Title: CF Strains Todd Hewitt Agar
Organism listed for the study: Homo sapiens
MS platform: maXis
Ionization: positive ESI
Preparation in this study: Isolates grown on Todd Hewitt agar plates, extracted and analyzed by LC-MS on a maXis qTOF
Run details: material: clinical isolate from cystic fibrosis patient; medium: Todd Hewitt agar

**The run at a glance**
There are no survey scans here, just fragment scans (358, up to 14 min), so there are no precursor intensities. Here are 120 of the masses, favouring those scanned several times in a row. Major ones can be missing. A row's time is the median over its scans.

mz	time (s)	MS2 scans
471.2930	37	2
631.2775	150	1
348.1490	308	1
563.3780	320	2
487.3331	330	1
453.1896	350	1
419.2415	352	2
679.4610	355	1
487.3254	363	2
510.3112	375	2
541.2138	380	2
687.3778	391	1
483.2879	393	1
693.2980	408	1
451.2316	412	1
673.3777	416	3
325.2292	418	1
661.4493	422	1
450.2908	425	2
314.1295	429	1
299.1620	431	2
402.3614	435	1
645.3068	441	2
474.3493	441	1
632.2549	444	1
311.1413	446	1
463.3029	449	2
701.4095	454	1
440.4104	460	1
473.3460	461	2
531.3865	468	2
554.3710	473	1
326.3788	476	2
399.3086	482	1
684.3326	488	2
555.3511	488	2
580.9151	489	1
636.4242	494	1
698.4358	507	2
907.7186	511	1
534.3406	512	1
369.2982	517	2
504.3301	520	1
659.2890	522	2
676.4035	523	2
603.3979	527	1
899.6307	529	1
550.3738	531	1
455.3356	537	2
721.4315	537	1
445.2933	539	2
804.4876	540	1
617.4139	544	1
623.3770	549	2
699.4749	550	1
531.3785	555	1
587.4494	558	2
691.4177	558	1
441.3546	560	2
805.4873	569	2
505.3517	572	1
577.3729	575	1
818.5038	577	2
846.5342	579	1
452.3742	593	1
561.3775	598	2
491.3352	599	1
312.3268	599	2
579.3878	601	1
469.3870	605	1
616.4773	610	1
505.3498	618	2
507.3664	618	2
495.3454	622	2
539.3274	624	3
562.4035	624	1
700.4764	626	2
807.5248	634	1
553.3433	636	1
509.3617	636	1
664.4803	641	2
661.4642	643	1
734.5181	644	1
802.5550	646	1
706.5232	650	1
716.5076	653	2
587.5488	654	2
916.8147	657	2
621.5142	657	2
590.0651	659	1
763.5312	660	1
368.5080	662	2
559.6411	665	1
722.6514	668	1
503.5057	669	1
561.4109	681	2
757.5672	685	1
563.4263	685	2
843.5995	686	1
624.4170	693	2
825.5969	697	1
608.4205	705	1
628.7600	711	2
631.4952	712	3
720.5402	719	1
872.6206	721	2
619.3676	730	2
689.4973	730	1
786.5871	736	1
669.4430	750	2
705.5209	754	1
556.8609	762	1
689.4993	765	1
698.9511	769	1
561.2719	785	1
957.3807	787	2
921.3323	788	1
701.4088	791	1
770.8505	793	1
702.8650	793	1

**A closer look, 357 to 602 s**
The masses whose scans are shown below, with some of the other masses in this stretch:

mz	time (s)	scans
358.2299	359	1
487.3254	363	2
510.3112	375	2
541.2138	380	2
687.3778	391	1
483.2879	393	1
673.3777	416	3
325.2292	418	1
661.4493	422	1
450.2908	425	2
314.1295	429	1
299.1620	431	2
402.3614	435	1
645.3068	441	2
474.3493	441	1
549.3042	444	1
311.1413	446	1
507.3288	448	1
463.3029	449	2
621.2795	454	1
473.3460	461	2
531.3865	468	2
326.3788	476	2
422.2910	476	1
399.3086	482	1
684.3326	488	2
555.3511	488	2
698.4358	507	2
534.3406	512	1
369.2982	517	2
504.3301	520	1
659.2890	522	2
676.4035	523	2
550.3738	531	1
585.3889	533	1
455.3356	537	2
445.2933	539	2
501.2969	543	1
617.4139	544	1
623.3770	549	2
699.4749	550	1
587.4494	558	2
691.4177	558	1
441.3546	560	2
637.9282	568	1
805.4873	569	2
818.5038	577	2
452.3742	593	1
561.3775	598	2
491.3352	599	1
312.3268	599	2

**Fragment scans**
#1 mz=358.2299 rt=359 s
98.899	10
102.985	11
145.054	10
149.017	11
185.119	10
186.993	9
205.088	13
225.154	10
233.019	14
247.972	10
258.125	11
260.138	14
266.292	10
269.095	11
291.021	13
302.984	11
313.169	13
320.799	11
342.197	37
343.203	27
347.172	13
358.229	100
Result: Best ion formula, uncertain: C24H28N3+.

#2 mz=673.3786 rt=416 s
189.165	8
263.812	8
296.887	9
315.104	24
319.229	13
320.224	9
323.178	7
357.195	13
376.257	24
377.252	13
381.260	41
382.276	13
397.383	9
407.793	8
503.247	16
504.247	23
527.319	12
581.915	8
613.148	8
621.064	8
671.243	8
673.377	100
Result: Best ion formula, uncertain: C32H58NaO13+.

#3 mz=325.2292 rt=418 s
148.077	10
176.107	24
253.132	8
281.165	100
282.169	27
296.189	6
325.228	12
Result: Best ion formula, uncertain: C21H29N2O+. A better scan would help confirm this.
Assigned peaks:
- m/z 176.107 C11H14NO+
- m/z 253.132 C16H17N2O+
- m/z 281.165 C18H21N2O+
- m/z 325.228 C21H29N2O+ precursor

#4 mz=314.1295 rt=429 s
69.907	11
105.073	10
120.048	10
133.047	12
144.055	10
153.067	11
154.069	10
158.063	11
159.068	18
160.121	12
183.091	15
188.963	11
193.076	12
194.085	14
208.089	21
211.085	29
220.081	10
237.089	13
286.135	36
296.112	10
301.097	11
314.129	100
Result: Best ion formula, uncertain: C20H16N3O+.

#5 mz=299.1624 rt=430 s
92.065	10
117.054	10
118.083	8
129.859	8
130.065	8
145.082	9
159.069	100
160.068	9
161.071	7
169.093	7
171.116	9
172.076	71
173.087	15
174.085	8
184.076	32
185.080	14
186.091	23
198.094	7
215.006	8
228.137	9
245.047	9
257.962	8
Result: Small ions: 117.054 C5H9O3+.

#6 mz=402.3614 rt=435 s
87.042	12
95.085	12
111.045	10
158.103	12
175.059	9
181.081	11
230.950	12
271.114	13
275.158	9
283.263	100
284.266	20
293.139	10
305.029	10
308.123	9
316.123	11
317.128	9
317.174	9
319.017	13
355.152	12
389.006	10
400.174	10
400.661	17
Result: Best ion formula, uncertain: C23H48NO4+. A better scan would help confirm this. Much of the strong signal is not assigned to this ion.

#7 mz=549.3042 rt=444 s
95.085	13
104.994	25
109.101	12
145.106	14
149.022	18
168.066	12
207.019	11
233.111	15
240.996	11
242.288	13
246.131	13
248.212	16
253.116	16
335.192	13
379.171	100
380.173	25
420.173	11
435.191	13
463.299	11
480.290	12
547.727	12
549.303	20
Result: Mass differences fit C3H2O3 to 463.299. Small ions: 109.101 C8H13+, 95.085 C7H11+.

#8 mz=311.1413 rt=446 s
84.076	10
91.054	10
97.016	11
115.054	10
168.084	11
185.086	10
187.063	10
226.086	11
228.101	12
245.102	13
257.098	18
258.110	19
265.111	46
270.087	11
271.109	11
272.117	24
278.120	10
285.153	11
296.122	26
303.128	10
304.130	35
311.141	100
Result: Small ions: 115.054 C9H7+, 91.054 C7H7+.

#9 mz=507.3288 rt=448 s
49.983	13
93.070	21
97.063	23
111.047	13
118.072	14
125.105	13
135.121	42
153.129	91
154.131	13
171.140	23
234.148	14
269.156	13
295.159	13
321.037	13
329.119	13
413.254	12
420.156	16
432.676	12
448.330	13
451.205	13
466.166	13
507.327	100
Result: Small ions: 93.070 C7H9+.

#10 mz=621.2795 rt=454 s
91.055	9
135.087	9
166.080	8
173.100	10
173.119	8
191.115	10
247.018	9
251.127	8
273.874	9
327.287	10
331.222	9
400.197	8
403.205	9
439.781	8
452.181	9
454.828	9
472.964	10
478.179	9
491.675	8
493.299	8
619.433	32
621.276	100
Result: Small ions: 91.055 C7H7+.

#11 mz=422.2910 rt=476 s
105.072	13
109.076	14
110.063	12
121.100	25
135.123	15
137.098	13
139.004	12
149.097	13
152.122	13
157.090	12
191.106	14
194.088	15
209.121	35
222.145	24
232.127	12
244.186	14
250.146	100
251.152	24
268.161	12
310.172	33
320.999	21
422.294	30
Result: Best ion formula, uncertain: C24H40NO5+. A better scan would help confirm this.

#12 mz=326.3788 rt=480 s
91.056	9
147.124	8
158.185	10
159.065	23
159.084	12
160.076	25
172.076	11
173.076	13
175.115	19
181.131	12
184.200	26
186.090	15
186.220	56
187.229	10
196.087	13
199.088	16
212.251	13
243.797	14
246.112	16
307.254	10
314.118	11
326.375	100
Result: Tentatively Didecyl-dimethylammonium, CCCCCCCCCC[N+](C)(C)CCCCCCCCCC or a related isomer (C22H48N, [M]+). Much of the strong signal is not assigned to this ion.

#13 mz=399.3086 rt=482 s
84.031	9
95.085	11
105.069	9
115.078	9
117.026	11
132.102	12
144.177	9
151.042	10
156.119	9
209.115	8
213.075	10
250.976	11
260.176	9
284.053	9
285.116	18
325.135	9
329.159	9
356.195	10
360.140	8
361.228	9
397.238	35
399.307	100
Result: Small ions: 105.069 C8H9+, 95.085 C7H11+.

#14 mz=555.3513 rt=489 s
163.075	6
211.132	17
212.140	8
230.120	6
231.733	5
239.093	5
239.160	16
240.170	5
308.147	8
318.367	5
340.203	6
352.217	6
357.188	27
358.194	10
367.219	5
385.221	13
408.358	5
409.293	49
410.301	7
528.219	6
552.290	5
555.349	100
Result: Best ion formula, uncertain: C28H52NaO9+. A better scan would help confirm this.
Assigned peaks:
- m/z 163.075 C10H11O2+
- m/z 211.132 C12H19O3+
- m/z 239.160 C12H24NaO3+
- m/z 555.349 C28H52NaO9+ precursor

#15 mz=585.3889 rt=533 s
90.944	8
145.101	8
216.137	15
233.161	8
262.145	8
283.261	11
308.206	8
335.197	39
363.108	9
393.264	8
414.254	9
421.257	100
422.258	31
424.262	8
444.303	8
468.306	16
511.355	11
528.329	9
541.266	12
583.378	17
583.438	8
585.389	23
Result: Small ions: 145.101 C11H13+. Formula candidates: C34H53N2O6+, score 0.09.

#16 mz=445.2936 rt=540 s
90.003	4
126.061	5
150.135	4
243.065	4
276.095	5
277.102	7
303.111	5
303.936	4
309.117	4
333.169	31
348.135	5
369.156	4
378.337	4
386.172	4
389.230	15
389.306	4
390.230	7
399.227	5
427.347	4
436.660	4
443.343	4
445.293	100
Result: Best ion formula, uncertain: C25H42NaO5+. This ion alone may not settle the call.

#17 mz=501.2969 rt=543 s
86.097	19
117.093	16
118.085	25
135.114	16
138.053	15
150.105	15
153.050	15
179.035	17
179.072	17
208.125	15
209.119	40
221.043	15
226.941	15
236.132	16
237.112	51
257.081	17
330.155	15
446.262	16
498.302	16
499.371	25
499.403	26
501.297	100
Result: Small ions: 118.085 C5H12NO2+, 86.097 C5H12N+.

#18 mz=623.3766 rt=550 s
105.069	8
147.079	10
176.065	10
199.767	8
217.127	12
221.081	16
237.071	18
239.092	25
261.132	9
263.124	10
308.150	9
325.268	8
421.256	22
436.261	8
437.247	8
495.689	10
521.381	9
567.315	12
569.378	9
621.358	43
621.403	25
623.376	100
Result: Mass differences fit C4H8 to 567.315. Small ions: 105.069 C8H9+.

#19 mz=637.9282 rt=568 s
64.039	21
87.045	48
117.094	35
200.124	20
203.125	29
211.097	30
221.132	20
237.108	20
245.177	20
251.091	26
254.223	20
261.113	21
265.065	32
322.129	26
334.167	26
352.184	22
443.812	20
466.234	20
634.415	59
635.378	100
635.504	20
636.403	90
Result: Small ions: 87.045 C4H7O2+.

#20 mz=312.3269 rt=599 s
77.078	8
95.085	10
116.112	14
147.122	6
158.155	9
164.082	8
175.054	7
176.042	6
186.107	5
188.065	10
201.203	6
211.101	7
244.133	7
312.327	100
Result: Best ion formula, uncertain: C20H42NO+. A better scan would help confirm this.

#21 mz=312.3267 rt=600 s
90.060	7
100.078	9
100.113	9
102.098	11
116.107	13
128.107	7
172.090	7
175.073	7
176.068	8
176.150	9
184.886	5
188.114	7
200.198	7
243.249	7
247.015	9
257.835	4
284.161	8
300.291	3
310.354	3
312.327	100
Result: Best ion formula, uncertain: C20H42NO+. A better scan would help confirm this.

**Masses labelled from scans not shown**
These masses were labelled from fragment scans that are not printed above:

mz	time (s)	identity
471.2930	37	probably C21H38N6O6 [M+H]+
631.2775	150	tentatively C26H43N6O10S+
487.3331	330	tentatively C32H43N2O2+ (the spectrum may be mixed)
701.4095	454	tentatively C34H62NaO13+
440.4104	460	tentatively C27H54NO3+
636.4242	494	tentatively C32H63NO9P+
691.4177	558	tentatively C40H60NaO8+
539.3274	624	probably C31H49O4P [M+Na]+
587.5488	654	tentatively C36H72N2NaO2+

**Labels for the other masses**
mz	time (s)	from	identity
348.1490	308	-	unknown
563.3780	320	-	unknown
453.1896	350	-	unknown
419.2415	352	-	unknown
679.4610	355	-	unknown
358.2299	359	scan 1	tentatively C24H28N3+
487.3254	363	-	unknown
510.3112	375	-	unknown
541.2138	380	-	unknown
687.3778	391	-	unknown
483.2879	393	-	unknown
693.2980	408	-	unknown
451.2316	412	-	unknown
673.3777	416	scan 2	tentatively C32H58NaO13+
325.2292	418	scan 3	tentatively C21H29N2O+
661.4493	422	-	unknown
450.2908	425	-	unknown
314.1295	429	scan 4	tentatively C20H16N3O+
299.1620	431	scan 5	unknown
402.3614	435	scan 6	tentatively C23H48NO4+ (the spectrum may be mixed)
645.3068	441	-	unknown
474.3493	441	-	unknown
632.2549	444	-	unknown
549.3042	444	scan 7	unknown
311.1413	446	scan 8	unknown
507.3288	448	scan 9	unknown
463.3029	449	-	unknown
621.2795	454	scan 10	unknown
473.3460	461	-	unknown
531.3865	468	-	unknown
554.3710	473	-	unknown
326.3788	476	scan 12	tentatively Didecyl-dimethylammonium or an isomer, C22H48N [M]+ (the spectrum may be mixed), usually a lab contaminant
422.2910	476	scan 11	tentatively C24H40NO5+
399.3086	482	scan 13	unknown
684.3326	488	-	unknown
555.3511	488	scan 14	tentatively C28H52NaO9+
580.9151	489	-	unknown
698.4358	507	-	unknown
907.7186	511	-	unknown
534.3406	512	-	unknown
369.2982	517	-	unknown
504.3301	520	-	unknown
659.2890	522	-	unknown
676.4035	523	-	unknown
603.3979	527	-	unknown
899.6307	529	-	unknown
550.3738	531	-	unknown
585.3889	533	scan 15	unknown
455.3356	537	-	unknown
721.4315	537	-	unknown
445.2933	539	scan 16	tentatively C25H42NaO5+
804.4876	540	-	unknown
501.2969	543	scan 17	unknown
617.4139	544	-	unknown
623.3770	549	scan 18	unknown
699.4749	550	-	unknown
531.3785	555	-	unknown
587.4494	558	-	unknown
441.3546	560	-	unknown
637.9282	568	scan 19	unknown
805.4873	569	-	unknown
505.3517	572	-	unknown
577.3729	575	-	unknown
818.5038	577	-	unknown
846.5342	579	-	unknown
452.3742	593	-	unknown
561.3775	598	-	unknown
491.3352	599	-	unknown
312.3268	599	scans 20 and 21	tentatively C20H42NO+
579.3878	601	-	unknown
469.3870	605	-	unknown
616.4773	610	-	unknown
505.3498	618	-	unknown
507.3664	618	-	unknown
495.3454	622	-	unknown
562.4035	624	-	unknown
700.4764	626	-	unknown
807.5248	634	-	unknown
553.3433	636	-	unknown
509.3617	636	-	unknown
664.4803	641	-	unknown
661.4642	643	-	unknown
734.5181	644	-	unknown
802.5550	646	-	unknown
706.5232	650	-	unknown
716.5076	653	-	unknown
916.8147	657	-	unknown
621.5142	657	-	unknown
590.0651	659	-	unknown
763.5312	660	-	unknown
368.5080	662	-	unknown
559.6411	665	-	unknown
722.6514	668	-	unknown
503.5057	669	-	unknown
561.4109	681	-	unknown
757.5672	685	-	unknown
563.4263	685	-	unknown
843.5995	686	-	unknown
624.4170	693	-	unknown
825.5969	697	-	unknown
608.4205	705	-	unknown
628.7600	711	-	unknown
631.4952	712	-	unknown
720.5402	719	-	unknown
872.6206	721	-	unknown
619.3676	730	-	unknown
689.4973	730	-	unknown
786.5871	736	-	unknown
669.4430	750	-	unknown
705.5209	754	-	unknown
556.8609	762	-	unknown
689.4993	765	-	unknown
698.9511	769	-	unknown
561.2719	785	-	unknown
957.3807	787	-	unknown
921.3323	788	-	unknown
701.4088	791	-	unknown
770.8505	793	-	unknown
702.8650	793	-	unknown